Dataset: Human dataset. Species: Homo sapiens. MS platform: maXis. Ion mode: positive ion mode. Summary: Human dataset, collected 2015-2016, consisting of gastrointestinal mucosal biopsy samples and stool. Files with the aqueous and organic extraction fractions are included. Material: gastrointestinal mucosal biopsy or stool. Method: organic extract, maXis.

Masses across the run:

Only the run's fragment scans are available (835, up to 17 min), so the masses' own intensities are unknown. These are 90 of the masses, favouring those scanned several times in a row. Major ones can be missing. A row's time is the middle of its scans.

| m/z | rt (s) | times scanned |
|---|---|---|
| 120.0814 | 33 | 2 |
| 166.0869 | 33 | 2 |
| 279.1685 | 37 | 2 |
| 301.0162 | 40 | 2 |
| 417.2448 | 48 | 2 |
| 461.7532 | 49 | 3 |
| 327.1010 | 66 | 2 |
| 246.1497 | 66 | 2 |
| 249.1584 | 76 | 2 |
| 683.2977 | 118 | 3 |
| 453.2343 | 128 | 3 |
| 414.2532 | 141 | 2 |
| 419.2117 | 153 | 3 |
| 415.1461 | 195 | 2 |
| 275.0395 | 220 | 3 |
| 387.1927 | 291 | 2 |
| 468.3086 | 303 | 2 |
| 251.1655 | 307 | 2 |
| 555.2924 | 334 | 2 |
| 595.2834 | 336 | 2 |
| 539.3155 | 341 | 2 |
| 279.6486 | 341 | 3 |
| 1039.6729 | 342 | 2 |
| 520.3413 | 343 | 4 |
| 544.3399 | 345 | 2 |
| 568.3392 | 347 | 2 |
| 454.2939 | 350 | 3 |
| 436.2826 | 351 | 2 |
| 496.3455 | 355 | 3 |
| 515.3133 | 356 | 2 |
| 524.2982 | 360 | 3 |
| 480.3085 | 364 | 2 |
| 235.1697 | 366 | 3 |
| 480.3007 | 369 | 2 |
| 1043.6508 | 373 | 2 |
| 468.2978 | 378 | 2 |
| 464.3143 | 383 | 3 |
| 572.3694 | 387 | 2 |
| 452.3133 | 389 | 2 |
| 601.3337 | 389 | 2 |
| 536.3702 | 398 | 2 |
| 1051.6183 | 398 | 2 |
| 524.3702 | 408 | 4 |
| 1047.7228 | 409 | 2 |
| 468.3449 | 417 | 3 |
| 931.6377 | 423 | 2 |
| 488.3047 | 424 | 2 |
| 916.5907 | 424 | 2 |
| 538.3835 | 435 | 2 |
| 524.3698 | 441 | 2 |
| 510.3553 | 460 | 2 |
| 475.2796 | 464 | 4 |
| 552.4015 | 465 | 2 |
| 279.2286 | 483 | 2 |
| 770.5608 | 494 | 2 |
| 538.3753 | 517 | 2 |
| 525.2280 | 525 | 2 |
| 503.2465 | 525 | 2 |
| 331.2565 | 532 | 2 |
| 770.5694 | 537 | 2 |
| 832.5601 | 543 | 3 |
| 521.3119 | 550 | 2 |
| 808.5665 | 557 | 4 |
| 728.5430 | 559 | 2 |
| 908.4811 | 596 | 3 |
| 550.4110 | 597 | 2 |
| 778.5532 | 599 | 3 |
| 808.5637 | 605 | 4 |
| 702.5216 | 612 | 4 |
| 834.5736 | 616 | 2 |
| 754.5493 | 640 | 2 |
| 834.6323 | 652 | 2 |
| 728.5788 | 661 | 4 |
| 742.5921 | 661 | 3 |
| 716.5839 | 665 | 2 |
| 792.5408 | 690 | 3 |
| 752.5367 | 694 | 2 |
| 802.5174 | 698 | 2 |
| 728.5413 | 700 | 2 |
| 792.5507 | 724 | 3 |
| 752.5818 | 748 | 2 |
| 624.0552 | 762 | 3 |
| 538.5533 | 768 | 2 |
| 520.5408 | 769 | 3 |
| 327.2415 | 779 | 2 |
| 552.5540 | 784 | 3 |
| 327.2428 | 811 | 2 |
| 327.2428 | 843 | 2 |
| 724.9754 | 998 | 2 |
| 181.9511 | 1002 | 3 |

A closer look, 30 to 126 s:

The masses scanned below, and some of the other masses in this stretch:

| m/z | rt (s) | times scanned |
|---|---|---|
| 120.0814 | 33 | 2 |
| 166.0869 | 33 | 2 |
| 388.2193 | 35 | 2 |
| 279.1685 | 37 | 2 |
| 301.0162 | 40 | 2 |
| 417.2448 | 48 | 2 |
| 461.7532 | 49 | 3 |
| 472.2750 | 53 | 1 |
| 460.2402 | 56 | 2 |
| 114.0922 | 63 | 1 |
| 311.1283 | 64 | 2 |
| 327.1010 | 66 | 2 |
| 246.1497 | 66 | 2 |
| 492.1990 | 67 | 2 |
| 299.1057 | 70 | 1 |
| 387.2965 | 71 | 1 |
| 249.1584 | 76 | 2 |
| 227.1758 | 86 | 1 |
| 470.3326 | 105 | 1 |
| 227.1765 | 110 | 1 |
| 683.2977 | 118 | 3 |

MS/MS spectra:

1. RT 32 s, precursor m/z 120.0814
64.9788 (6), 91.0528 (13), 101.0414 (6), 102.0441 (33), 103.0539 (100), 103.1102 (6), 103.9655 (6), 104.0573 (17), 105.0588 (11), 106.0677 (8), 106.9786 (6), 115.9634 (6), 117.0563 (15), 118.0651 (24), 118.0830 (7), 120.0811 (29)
Ion formula probably C8H10N+. This scan alone may not settle the call.
Peak assignments:
  m/z 91.0528 C7H7+ (loss of CH3N)
  m/z 103.0539 C8H7+ (loss of NH3)
  m/z 120.0811 precursor

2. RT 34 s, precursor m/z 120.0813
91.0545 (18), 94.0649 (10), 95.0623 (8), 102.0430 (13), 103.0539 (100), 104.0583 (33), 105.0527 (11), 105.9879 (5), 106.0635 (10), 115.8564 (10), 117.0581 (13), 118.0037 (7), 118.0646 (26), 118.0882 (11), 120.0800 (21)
Ion formula probably C8H10N+. This scan alone may not settle the call.
Peak assignments:
  m/z 91.0545 C7H7+ (loss of CH3N)
  m/z 94.0649 C6H8N+ (loss of C2H2)
  m/z 103.0539 C8H7+ (loss of NH3)
  m/z 120.0800 precursor

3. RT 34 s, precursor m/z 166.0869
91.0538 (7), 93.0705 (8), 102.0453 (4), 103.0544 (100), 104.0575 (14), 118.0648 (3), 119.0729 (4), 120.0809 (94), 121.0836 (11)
[M+H]+ of C9H11NO2; best candidate, uncertain: Phenylalanine, NC(Cc1ccccc1)C(=O)O.
Candidates for C9H11NO2 [M+H]+, with the chance of each:
  Phenylalanine, NC(Cc1ccccc1)C(=O)O, p=66%
  not listed, p=34%
Peak assignments:
  m/z 91.0538 C7H7+ (loss of C2H5NO2)
  m/z 93.0705 C7H9+ (loss of C2H3NO2)
  m/z 103.0544 C8H7+ (loss of CH5NO2)
  m/z 120.0809 C8H10N+ (loss of CH2O2)

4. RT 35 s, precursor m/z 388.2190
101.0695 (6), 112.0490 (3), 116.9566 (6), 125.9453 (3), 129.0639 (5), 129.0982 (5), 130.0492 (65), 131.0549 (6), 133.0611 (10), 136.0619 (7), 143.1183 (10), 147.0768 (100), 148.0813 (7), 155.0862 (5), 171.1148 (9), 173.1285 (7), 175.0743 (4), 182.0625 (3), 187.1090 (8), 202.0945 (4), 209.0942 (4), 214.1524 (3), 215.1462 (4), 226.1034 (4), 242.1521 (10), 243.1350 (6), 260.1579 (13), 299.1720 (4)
Ion formula probably C16H30N5O6+.
Candidates for C16H29N5O6 [M+H]+, with the chance of each:
  Gln-Ile-Gln, CCC(C)C(NC(=O)C(N)CCC(N)=O)C(=O)NC(CCC(N)=O)C(=O)O, p=16%
  Gln-Leu-Gln, CC(C)CC(NC(=O)C(N)CCC(N)=O)C(=O)NC(CCC(N)=O)C(=O)O, p=9%
  not listed, p=75%
Peak assignments:
  m/z 130.0492 C5H8NO3+
  m/z 133.0611 C4H9N2O3+
  m/z 143.1183 C7H15N2O+
  m/z 147.0768 C5H11N2O3+
  m/z 155.0862 C12H11+
  m/z 173.1285 C8H17N2O2+
  m/z 187.1090 C8H15N2O3+
  m/z 226.1034 C6H16N3O6+ (loss of C10H14N2)
  m/z 243.1350 C11H19N2O4+ (loss of C5H11N3O2)
  m/z 299.1720 C13H23N4O4+ (loss of C3H7NO2)

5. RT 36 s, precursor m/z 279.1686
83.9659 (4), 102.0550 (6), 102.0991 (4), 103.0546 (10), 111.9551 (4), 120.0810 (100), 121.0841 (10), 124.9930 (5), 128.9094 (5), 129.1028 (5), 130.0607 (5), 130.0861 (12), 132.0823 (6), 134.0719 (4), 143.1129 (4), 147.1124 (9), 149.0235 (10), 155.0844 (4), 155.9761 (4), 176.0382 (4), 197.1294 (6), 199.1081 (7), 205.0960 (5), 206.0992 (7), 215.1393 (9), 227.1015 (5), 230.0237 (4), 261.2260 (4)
C15H23N2O3+; most likely C15H22N2O3 as [M+H]+. No structure assigned. Likely class: Carboxylic acids and derivatives.
Peak assignments:
  m/z 102.0550 C4H8NO2+ (loss of C11H15NO)
  m/z 103.0546 C8H7+ (loss of C7H16N2O3)
  m/z 120.0810 C8H10N+ (loss of C7H13NO3)
  m/z 129.1028 C6H13N2O+ (loss of C9H10O2)
  m/z 130.0861 C6H12NO2+ (loss of C9H11NO)
  m/z 132.0823 C9H10N+ (loss of C6H13NO3)
  m/z 147.1124 C6H15N2O2+ (loss of C9H8O)
  m/z 149.0235 C8H5O3+ (loss of C7H18N2)
  m/z 197.1294 C10H17N2O2+ (loss of C5H6O)
  m/z 199.1081 C9H15N2O3+ (loss of C6H8)
  m/z 205.0960 C11H13N2O2+ (loss of C4H10O)
  m/z 215.1393 C10H19N2O3+ (loss of C5H4)

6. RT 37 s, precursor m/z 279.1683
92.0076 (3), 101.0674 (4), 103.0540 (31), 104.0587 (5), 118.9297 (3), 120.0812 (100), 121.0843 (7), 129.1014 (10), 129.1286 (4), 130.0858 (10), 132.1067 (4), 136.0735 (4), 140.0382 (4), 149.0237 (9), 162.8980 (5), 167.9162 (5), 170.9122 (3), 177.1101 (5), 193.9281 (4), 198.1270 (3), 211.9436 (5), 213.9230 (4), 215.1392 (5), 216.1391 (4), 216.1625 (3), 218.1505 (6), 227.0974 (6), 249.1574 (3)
Tentatively Phenylalanylisoleucine, CCC(C)C(NC(=O)C(N)Cc1ccccc1)C(=O)O or a related isomer (C15H22N2O3, [M+H]+). Likely class: Carboxylic acids and derivatives.
Peak assignments:
  m/z 103.0540 C8H7+ (loss of C7H16N2O3)
  m/z 120.0812 C8H10N+ (loss of C7H13NO3)
  m/z 129.1014 C6H13N2O+ (loss of C9H10O2)
  m/z 130.0858 C6H12NO2+ (loss of C9H11NO)
  m/z 149.0237 C8H5O3+ (loss of C7H18N2)
  m/z 215.1392 C10H19N2O3+ (loss of C5H4)
  m/z 216.1391 C14H18NO+ (loss of CH5NO2)

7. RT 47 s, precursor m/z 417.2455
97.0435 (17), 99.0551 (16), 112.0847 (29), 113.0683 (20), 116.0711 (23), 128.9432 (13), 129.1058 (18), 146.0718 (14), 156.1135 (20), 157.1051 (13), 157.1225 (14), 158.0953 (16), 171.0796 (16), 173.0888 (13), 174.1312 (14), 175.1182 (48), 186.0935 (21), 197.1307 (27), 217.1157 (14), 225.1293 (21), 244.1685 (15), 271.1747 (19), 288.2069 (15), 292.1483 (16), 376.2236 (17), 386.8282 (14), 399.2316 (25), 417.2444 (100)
C17H33N6O6+; most likely C17H32N6O6 as [M+H]+. No structure assigned. This scan alone may not settle the call.
Peak assignments:
  m/z 99.0551 C4H7N2O+
  m/z 116.0711 C5H10NO2+
  m/z 146.0718 C8H8N3+
  m/z 156.1135 C7H14N3O+
  m/z 157.1225 C9H17O2+
  m/z 158.0953 C11H12N+
  m/z 175.1182 C6H15N4O2+
  m/z 197.1307 C10H17N2O2+
  m/z 292.1483 C11H22N3O6+ (loss of C6H11N3)
  m/z 417.2444 precursor

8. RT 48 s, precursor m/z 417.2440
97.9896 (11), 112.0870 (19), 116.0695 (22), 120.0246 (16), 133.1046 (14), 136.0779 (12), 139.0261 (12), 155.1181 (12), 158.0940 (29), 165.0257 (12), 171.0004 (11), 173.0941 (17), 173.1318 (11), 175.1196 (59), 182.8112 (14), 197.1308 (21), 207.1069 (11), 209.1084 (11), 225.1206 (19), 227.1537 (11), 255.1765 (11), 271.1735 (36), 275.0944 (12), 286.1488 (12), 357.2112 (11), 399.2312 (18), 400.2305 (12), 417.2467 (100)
C17H33N6O6+; most likely C17H32N6O6 as [M+H]+. No structure assigned. Likely class: Polypeptides. This scan alone may not settle the call.
Peak assignments:
  m/z 112.0870 C5H10N3+
  m/z 139.0261 C4H3N4O2+
  m/z 155.1181 C8H15N2O+
  m/z 173.1318 C13H17+
  m/z 175.1196 C6H15N4O2+
  m/z 209.1084 C14H13N2+
  m/z 225.1206 C6H17N4O5+ (loss of C11H16N2O)
  m/z 227.1537 C15H19N2+
  m/z 255.1765 C7H23N6O4+ (loss of C10H10O2)
  m/z 271.1735 C7H23N6O5+ (loss of C10H10O)
  m/z 286.1488 C11H20N5O4+ (loss of C6H13NO2)
  m/z 357.2112 C16H29N4O5+ (loss of CH4N2O)
  m/z 417.2467 precursor

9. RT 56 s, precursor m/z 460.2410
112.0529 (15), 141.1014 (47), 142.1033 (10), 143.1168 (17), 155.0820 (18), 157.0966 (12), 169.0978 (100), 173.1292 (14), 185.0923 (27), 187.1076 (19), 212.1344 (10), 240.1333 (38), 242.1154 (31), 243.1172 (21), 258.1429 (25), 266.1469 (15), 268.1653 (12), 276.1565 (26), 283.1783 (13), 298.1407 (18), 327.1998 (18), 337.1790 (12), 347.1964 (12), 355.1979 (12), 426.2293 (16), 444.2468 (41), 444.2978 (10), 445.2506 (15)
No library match. No formula scored well.

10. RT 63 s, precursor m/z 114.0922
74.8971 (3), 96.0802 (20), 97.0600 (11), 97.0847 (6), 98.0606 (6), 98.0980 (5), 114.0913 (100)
C6H12NO+; most likely C6H11NO as [M+H]+. No structure assigned.
Peak assignments:
  m/z 96.0802 C6H10N+ (loss of H2O)
  m/z 98.0606 C5H8NO+ (loss of CH4)
  m/z 114.0913 precursor

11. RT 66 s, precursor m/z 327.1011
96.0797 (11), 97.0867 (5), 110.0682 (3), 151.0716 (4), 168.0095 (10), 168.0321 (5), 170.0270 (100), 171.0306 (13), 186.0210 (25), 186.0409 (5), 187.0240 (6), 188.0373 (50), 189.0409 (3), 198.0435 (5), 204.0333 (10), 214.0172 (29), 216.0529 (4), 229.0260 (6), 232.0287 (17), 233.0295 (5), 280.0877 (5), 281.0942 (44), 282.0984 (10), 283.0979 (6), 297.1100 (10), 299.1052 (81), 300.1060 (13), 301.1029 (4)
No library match. Formula candidates: C14H19N2O5S+ 0.76. The first would be C14H18N2O5S as [M+H]+. If C14H19N2O5S+: fragment formulas: 299.1052 C13H19N2O4S+, 281.0942 C13H17N2O3S+, 232.0287 C8H10NO5S+, 229.0260 C8H9N2O4S+, 214.0172 C8H8NO4S+, 204.0333 C7H10NO4S+, 198.0435 C5H12NO5S+, 188.0373 C7H10NO3S+, 186.0409 C7H8NO5+, 186.0210 C7H8NO3S+, 170.0270 C7H8NO2S+, 168.0321 C4H10NO4S+, 151.0716 C4H11N2O4+, 96.0797 C6H10N+. Precursor loses CO to 299.1052, CH2O2 to 281.0942.

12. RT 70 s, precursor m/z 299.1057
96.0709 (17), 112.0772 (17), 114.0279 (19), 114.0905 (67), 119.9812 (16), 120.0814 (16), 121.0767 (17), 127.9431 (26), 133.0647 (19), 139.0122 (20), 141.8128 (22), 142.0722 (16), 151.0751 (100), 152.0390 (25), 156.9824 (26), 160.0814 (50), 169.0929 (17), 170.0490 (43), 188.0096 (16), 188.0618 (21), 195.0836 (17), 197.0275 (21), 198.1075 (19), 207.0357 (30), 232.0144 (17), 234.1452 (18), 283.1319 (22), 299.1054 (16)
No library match. No formula scored well. Small ions: 120.0814 C8H10N+, 112.0772 C6H10NO+. Commonly read as 120.0814 (phenylalanine immonium), though other structures fit.

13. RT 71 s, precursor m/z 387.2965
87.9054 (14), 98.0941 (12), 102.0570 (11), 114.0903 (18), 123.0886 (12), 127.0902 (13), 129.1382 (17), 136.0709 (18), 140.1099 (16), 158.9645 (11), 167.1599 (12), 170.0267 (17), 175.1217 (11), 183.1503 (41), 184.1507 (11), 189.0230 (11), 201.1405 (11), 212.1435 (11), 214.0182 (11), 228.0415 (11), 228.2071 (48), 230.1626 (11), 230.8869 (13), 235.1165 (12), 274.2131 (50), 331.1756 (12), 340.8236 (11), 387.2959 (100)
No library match. Formula candidates: C19H39N4O4+ 0.11. Small ions: 129.1382 C7H17N2+.

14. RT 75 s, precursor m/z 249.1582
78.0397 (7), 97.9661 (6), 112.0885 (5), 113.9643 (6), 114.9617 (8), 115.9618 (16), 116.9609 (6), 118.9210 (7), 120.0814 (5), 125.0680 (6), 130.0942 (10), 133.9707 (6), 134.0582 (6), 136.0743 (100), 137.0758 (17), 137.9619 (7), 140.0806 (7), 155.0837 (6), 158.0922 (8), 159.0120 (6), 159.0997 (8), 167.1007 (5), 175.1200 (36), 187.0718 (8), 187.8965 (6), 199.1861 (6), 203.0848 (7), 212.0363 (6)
Ion formula probably C12H22N2NaO2+. This ion alone may not settle the call.
Peak assignments:
  m/z 120.0814 C8H10N+
  m/z 125.0680 C4H10N2NaO+ (loss of C8H12O)
  m/z 134.0582 C6H9NNaO+ (loss of C6H13NO)
  m/z 175.1200 C9H16N2Na+ (loss of C3H6O2)

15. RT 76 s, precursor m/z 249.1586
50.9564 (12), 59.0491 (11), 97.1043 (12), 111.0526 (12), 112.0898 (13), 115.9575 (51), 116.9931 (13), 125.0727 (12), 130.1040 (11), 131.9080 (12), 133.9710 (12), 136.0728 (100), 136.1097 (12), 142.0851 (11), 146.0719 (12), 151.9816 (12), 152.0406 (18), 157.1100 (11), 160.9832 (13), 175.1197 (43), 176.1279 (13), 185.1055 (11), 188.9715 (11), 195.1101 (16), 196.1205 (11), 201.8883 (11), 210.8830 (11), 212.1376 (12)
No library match. No formula scored well. Small ions: 59.0491 C3H7O+.

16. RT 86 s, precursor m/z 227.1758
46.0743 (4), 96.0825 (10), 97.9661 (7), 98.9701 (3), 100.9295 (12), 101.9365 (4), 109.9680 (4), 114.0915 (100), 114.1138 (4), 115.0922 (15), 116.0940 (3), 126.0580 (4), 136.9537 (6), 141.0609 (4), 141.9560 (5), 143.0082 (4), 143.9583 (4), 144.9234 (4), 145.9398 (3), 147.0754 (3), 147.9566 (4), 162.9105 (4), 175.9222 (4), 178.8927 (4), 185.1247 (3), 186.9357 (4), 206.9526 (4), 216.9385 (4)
Ion formula probably C12H23N2O2+.
Peak assignments:
  m/z 96.0825 C6H10N+ (loss of C6H13NO2)
  m/z 114.0915 C6H12NO+ (loss of C6H11NO)

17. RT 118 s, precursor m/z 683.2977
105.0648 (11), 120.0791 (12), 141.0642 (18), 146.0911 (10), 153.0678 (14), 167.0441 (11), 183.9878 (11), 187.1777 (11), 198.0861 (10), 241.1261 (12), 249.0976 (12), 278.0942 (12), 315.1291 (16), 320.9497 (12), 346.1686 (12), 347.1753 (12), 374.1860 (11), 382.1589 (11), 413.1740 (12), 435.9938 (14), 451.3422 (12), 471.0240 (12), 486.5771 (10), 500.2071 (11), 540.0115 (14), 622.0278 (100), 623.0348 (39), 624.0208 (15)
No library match. No formula scored well. Small ions: 146.0911 C5H12N3O2+, 105.0648 C3H9N2O2+.

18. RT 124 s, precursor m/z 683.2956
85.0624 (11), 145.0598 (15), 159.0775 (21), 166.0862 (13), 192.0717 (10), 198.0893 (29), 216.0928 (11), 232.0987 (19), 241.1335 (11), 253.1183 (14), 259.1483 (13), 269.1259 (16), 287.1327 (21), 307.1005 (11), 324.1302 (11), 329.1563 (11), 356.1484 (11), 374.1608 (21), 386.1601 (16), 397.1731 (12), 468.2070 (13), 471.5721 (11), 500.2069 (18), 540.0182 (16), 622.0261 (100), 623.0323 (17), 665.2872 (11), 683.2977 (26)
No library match. No formula scored well. Precursor loses H2O to 665.2872. Small ions: 145.0598 C5H9N2O3+.

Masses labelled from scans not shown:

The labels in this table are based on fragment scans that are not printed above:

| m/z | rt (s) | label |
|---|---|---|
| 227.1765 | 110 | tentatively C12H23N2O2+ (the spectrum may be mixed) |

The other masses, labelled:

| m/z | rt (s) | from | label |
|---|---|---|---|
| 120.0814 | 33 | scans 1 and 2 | tentatively C8H10N+ |
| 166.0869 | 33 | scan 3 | tentatively Phenylalanine, C9H11NO2 [M+H]+ |
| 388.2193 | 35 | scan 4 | tentatively C16H30N5O6+ |
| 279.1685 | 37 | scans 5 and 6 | tentatively Phenylalanylisoleucine or an isomer, C15H22N2O3 [M+H]+ |
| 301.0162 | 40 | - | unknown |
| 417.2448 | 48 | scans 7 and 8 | probably C17H32N6O6 [M+H]+ |
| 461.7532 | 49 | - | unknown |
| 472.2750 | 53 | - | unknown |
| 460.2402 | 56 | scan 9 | unknown |
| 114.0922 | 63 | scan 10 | probably C6H11NO [M+H]+ |
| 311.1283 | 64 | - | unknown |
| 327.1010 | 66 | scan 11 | unknown |
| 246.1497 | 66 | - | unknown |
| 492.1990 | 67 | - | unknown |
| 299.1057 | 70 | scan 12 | unknown |
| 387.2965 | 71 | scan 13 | unknown |
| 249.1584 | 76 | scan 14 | tentatively C12H22N2NaO2+ |
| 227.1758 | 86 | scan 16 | tentatively C12H23N2O2+ |
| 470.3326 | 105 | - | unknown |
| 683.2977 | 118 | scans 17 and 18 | unknown |